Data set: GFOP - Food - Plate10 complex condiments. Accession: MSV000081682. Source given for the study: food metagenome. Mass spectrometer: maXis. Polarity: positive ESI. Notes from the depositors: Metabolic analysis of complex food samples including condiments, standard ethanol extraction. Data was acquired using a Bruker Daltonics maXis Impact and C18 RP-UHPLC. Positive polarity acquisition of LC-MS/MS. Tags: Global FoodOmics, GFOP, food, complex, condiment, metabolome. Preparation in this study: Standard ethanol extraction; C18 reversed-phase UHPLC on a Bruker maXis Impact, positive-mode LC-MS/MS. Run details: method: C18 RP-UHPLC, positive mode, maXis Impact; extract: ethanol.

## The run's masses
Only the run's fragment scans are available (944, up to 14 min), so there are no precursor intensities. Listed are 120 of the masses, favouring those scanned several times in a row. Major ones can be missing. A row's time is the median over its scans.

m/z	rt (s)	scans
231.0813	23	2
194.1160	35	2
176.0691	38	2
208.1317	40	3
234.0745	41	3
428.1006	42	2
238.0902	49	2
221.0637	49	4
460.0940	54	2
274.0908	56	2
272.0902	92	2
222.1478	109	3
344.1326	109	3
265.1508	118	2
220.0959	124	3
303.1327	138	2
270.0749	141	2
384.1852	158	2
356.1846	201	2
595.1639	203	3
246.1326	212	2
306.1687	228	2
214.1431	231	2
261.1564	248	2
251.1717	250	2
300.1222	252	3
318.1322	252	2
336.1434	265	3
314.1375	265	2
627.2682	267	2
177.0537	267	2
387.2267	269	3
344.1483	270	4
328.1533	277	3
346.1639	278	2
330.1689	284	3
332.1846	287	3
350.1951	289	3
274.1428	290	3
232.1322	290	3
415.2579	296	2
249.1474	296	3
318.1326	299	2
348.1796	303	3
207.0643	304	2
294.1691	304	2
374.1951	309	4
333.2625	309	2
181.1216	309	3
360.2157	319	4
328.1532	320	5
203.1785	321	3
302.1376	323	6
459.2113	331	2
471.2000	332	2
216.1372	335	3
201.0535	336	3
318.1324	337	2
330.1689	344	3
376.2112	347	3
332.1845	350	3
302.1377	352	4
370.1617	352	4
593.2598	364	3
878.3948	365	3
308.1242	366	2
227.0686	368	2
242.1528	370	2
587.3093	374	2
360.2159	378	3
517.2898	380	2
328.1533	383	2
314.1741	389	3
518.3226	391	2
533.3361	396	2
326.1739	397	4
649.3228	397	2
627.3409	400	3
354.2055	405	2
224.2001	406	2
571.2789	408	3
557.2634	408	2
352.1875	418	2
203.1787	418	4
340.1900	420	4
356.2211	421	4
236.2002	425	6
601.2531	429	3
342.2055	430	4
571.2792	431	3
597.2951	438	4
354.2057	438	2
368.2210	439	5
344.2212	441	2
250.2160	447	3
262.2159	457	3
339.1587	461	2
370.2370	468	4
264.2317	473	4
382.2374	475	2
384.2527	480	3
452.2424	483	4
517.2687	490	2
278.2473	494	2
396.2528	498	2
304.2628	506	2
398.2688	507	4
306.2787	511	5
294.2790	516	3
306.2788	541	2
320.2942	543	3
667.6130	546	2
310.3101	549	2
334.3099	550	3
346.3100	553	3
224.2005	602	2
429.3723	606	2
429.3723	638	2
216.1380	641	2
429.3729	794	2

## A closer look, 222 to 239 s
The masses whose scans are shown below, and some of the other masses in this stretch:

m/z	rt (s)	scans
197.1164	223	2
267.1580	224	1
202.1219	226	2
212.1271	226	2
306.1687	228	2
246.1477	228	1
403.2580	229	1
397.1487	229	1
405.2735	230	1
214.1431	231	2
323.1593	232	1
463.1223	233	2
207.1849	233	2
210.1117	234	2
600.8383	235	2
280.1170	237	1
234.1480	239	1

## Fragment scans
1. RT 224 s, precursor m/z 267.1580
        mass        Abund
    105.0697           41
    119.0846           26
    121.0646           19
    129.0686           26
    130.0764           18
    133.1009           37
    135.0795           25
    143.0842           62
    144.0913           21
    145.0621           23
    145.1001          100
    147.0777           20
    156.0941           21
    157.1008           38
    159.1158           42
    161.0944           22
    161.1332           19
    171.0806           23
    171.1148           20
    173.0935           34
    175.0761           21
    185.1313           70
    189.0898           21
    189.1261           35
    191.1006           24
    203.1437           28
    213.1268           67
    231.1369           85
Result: Formula C15H22O4, ion [M+H]+. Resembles 5,8-Dihydroxy-3,5,8-trimethyl-4a,5,6,7,7a,8,9,9a-octahydroazuleno[6,5-b]furan-2(4H)-one (CC1=C2CC3C(CCC3(C)O)C(C)(O)CC2OC1=O) but not peak for peak; possibly an isomer. Alternative with the same formula: Isolactarorufin (CC1(C)CC2C(C1)C(C)(O)C13CC1(COC3=O)C2O). (Lipids and lipid-like molecules / Prenol lipids).
Peaks: 105.0697: C8H9+ | 119.0846: C9H11+ | 129.0686: C10H9+ | 130.0764: C10H10+• | 133.1009: C10H13+ | 143.0842: C11H11+ | 145.1001: C11H13+ | 157.1008: C12H13+ | 159.1158: C12H15+ | 161.0944: C11H13O+ | 171.0806: C12H11O+ | 185.1313: C14H17+ | 189.0898: C12H13O2+ | 189.1261: C13H17O+ (loss of C2H6O3) | 213.1268: C15H17O+ (loss of 3 H2O) | 231.1369: C15H19O2+ (loss of 2 H2O)

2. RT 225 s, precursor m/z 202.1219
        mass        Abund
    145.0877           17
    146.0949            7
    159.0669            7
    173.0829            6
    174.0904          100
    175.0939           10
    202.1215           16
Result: Tentatively 6-ethoxy-2,4-dimethylquinoline, CCOc1ccc2nc(C)cc(C)c2c1 (C13H15NO, [M+H]+). Estimated probability 0.53. Likely class: Quinolines and derivatives.
Possible structures for C13H15NO [M+H]+ (probability): 6-ethoxy-2,4-dimethylquinoline, CCOc1ccc2nc(C)cc(C)c2c1, p=0.53 | other, p=0.47
Peaks: 145.0877: C10H11N+• | 146.0949: C10H12N+ (loss of C3H4O) | 174.0904: C11H12NO+ (loss of C2H4) | 202.1215: C13H16NO+ (precursor)

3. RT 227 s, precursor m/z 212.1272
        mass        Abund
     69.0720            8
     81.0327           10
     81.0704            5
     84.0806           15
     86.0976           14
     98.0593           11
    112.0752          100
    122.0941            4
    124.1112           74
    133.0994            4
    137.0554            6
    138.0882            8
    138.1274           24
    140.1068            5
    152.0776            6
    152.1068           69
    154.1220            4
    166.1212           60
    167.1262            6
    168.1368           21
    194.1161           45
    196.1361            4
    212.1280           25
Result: Likely formula C11H17NO3 ([M+H]+, ion C11H18NO3+). Estimated probability 0.89.
Possible structures for C11H17NO3 [M+H]+ (probability): O=C(O)CC=CCC(=O)N1CCCCC1 (in silico), p=0.20 | other, p=0.80
Peaks: 81.0327: C5H5O+ | 81.0704: C6H9+ | 84.0806: C5H10N+ | 98.0593: C5H8NO+ | 112.0752: C6H10NO+ | 124.1112: C8H14N+ (loss of C3H4O3) | 138.1274: C9H16N+ (loss of C2H2O3) | 140.1068: C8H14NO+ (loss of C3H4O2) | 152.1068: C9H14NO+ (loss of C2H4O2) | 154.1220: C9H16NO+ (loss of C2H2O2) | 166.1212: C10H16NO+ (loss of CH2O2) | 168.1368: C10H18NO+ (loss of CO2) | 194.1161: C11H16NO2+ (loss of H2O) | 212.1280: C11H18NO3+ (precursor)

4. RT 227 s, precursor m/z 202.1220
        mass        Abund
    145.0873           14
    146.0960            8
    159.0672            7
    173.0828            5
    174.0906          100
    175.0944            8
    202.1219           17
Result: Tentatively 6-ethoxy-2,4-dimethylquinoline, CCOc1ccc2nc(C)cc(C)c2c1 (C13H15NO, [M+H]+). Estimated probability 0.53. Likely class: Quinolines and derivatives.
Possible structures for C13H15NO [M+H]+ (probability): 6-ethoxy-2,4-dimethylquinoline, CCOc1ccc2nc(C)cc(C)c2c1, p=0.53 | other, p=0.47
Peaks: 145.0873: C10H11N+• | 146.0960: C10H12N+ (loss of C3H4O) | 174.0906: C11H12NO+ (loss of C2H4) | 202.1219: C13H16NO+ (precursor)

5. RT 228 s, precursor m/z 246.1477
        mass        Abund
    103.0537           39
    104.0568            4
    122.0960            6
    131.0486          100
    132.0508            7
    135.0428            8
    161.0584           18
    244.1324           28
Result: The ion is C15H20NO2+. Estimated probability 0.99.
Peaks: 103.0537: C8H7+ | 122.0960: C8H12N+ | 131.0486: C9H7O+ | 161.0584: C10H9O2+ (loss of C5H11N)

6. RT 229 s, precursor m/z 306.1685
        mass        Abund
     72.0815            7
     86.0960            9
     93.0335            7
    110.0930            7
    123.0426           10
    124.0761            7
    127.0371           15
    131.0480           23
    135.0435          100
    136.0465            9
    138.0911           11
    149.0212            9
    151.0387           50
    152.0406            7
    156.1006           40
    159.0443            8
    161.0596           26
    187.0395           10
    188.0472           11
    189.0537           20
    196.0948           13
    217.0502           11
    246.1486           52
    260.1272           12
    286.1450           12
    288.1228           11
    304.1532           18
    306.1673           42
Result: Tentative composition C17H24NO4+. Estimated probability 0.85.
Peaks: 86.0960: C5H12N+ | 93.0335: C6H5O+ | 123.0426: C7H7O2+ | 124.0761: C7H10NO+ | 131.0480: C9H7O+ | 138.0911: C8H12NO+ | 151.0387: C8H7O3+ | 156.1006: C8H14NO2+ | 159.0443: C10H7O2+ | 161.0596: C10H9O2+ | 189.0537: C11H9O3+ | 196.0948: C10H14NO3+ | 246.1486: C15H20NO2+ (loss of C2H4O2) | 260.1272: C15H18NO3+ (loss of C2H6O) | 306.1673: C17H24NO4+ (precursor)

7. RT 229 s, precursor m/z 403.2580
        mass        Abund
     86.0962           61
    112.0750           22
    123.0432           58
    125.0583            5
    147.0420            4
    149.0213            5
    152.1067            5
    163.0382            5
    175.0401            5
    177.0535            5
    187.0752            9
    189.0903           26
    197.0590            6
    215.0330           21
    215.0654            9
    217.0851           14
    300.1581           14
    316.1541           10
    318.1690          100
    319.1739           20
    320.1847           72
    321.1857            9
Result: Tentative formulas, best first: C23H35N2O4+, score 0.56. Top candidate: [M+H]+ of C23H34N2O4. If C23H35N2O4+: peaks explained: 320.1847 C18H26NO4+, 318.1690 C18H24NO4+, 316.1541 C18H22NO4+, 300.1581 C18H22NO3+, 217.0851 C13H13O3+, 215.0330 C12H7O4+, 197.0590 C13H9O2+, 189.0903 C12H13O2+, 187.0752 C12H11O2+, 177.0535 C10H9O3+, 163.0382 C9H7O3+, 152.1067 C9H14NO+, 125.0583 C7H9O2+, 123.0432 C7H7O2+, 112.0750 C6H10NO+, 86.0962 C5H12N+. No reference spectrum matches.

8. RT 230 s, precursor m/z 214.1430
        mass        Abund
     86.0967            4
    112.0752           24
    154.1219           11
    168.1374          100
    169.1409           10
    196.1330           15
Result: Likely formula C11H19NO3 ([M+H]+, ion C11H20NO3+). Estimated probability 0.98.
Possible structures for C11H19NO3 [M+H]+ (probability): 6-oxo-6-piperidin-1-ylhexanoic acid, O=C(O)CCCCC(=O)N1CCCCC1 (in silico), p=0.10 | other, p=0.90
Peaks: 86.0967: C5H12N+ | 112.0752: C6H10NO+ | 154.1219: C9H16NO+ (loss of C2H4O2) | 168.1374: C10H18NO+ (loss of CH2O2) | 196.1330: C11H18NO2+ (loss of H2O)

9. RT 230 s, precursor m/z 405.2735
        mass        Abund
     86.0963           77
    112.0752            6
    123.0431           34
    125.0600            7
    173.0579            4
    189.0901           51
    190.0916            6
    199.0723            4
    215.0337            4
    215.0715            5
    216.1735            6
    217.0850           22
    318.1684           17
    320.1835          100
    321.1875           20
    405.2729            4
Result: Tentative formulas, best first: C23H37N2O4+, score 0.67. Top candidate: [M+H]+ of C23H36N2O4. If C23H37N2O4+: assigned product ions: 320.1835 C18H26NO4+, 318.1684 C18H24NO4+, 217.0850 C13H13O3+, 216.1735 C15H22N+, 215.0337 C12H7O4+, 189.0901 C12H13O2+, 173.0579 C11H9O2+, 125.0600 C7H9O2+, 123.0431 C7H7O2+, 112.0752 C6H10NO+, 86.0963 C5H12N+. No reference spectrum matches.

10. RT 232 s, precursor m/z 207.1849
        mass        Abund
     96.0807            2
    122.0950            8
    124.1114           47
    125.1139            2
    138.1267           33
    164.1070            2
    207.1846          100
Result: The ion is C13H23N2+. Estimated probability 0.96.
Peaks: 96.0807: C6H10N+ | 122.0950: C8H12N+ (loss of C5H11N) | 124.1114: C8H14N+ (loss of C5H9N) | 138.1267: C9H16N+ (loss of C4H7N) | 207.1846: C13H23N2+ (precursor)

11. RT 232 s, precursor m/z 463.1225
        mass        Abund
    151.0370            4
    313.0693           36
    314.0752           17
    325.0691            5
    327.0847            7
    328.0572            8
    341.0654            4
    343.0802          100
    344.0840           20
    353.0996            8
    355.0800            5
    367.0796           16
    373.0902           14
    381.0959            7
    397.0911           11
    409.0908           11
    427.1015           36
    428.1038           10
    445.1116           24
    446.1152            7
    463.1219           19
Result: Formula C22H22O11, ion [M+H]+. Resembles Scoparin (COc1cc(-c2cc(=O)c3c(O)cc(O)c(C4OC(CO)C(O)C(O)C4O)c3o2)ccc1O) but not peak for peak; possibly an isomer. Could also be Isoscoparin (COc1cc(-c2cc(=O)c3c(O)c(C4OC(CO)C(O)C(O)C4O)c(O)cc3o2)ccc1O). Class: Phenylpropanoids and polyketides / Flavonoids.
Peaks: 313.0693: C17H13O6+ | 325.0691: C18H13O6+ | 343.0802: C18H15O7+ | 353.0996: C20H17O6+ | 355.0800: C19H15O7+ | 367.0796: C20H15O7+ | 373.0902: C19H17O8+ (loss of C3H6O3) | 397.0911: C21H17O8+ | 409.0908: C22H17O8+ (loss of 3 H2O) | 427.1015: C22H19O9+ (loss of 2 H2O) | 445.1116: C22H21O10+ (loss of H2O) | 463.1219: C22H23O11+ (precursor)

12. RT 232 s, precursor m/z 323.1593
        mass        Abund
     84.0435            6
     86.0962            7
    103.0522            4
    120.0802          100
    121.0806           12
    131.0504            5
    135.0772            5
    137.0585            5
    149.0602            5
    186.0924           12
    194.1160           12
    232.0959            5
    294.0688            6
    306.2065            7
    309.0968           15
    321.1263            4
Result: Likely formula C16H22N2O5 ([M+H]+, ion C16H23N2O5+). Estimated probability 0.93. Likely class: Carboxylic acids and derivatives.
Possible structures for C16H22N2O5 [M+H]+ (probability): CCOC(=O)C(Cc1ccccc1)NC(=O)CCC(N)C(=O)O (in silico), p=0.11 | CC(C)(C)OC(=O)NC(Cc1ccccc1)C(=O)NCC(=O)O, p=0.06 | other, p=0.83
Peaks: 84.0435: C4H6NO+ | 86.0962: C5H12N+ | 120.0802: C8H10N+ | 137.0585: C8H9O2+ | 194.1160: C11H16NO2+ | 232.0959: C13H14NO3+ (loss of C3H9NO2)

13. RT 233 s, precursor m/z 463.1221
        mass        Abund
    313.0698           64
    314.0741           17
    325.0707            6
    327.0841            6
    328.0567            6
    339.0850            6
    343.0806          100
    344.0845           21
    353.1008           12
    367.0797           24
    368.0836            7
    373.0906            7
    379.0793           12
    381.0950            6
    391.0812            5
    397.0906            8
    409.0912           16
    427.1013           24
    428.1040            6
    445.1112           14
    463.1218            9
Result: The ion is C22H23O11+. Estimated probability 1.00. Likely class: Flavonoids.
Peaks: 313.0698: C17H13O6+ | 325.0707: C18H13O6+ | 327.0841: C18H15O6+ | 339.0850: C19H15O6+ | 343.0806: C18H15O7+ | 353.1008: C20H17O6+ | 367.0797: C20H15O7+ | 373.0906: C19H17O8+ (loss of C3H6O3) | 379.0793: C21H15O7+ | 381.0950: C21H17O7+ | 391.0812: C22H15O7+ | 397.0906: C21H17O8+ | 409.0912: C22H17O8+ (loss of 3 H2O) | 427.1013: C22H19O9+ (loss of 2 H2O) | 445.1112: C22H21O10+ (loss of H2O) | 463.1218: C22H23O11+ (precursor)

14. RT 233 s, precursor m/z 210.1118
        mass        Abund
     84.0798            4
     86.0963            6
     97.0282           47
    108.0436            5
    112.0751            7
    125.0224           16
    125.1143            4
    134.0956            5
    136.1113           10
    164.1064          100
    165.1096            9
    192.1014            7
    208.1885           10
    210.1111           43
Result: The ion is C11H16NO3+. Estimated probability 1.00.
Peaks: 84.0798: C5H10N+ | 86.0963: C5H12N+ | 97.0282: C5H5O2+ | 108.0436: C6H6NO+ | 112.0751: C6H10NO+ (loss of C5H6O2) | 125.0224: C6H5O3+ (loss of C5H11N) | 134.0956: C9H12N+ (loss of C2H4O3) | 136.1113: C9H14N+ (loss of C2H2O3) | 164.1064: C10H14NO+ (loss of CH2O2) | 192.1014: C11H14NO2+ (loss of H2O) | 210.1111: C11H16NO3+ (precursor)

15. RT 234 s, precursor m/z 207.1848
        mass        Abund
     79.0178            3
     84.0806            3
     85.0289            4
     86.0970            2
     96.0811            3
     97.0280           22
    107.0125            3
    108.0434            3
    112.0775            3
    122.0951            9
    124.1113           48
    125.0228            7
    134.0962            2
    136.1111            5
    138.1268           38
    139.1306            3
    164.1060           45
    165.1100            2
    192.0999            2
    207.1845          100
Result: The ion is C13H23N2+. Estimated probability 0.96.
Peaks: 84.0806: C5H10N+ | 86.0970: C5H12N+ | 96.0811: C6H10N+ | 122.0951: C8H12N+ (loss of C5H11N) | 124.1113: C8H14N+ (loss of C5H9N) | 134.0962: C9H12N+ (loss of C4H11N) | 136.1111: C9H14N+ (loss of C4H9N) | 138.1268: C9H16N+ (loss of C4H7N) | 207.1845: C13H23N2+ (precursor)

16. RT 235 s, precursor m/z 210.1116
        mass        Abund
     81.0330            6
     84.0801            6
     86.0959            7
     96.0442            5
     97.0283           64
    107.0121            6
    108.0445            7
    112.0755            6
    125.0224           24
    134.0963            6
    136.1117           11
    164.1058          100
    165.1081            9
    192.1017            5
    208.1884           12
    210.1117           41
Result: The ion is C11H16NO3+. Estimated probability 1.00.
Peaks: 81.0330: C5H5O+ | 84.0801: C5H10N+ | 86.0959: C5H12N+ | 96.0442: C5H6NO+ | 97.0283: C5H5O2+ | 108.0445: C6H6NO+ | 112.0755: C6H10NO+ (loss of C5H6O2) | 125.0224: C6H5O3+ (loss of C5H11N) | 134.0963: C9H12N+ (loss of C2H4O3) | 136.1117: C9H14N+ (loss of C2H2O3) | 164.1058: C10H14NO+ (loss of CH2O2) | 192.1017: C11H14NO2+ (loss of H2O) | 210.1117: C11H16NO3+ (precursor)

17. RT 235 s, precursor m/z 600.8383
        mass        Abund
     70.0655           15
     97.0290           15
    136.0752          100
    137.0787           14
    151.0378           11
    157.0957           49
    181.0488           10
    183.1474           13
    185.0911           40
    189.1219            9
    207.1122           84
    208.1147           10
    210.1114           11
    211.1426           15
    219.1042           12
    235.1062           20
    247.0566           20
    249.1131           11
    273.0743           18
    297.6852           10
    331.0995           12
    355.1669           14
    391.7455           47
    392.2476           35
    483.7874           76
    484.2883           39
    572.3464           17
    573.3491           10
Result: Small ions: 136.0752 C8H10NO+, 70.0655 C4H8N+. Possible markers: 136.0752 (tyrosine immonium). No confident formula. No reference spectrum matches.

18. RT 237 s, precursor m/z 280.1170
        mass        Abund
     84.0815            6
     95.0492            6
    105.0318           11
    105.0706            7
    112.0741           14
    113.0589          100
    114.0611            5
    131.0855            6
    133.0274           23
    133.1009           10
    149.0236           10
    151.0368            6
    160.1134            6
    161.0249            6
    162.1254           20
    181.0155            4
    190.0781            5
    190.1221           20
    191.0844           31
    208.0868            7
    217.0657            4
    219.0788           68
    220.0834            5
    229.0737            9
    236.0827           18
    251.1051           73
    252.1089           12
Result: Tentative composition C14H18NO5+. Much of the strong signal is not assigned to this ion.

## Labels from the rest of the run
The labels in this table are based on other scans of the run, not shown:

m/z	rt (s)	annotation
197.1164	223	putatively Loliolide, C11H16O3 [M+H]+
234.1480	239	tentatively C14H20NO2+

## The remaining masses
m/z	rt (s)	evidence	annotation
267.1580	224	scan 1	tentatively 5,8-Dihydroxy-3,5,8-trimethyl-4a,5,6,7,7a,8,9,9a-octahydroazuleno[6,5-b]furan-2(4H)-one or an isomer, C15H22O4 [M+H]+
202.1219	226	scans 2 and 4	tentatively 6-ethoxy-2,4-dimethylquinoline, C13H15NO [M+H]+
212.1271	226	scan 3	probably C11H17NO3 [M+H]+
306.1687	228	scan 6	tentatively C17H24NO4+
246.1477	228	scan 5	C15H20NO2+
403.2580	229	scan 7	not assigned
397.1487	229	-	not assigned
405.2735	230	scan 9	not assigned
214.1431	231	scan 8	probably C11H19NO3 [M+H]+
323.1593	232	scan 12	probably C16H22N2O5 [M+H]+
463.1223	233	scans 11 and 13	tentatively Scoparin or an isomer, C22H22O11 [M+H]+
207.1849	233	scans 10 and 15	C13H23N2+
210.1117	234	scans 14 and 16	C11H16NO3+
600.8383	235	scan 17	not assigned
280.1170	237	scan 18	tentatively C14H18NO5+ (the spectrum may be mixed)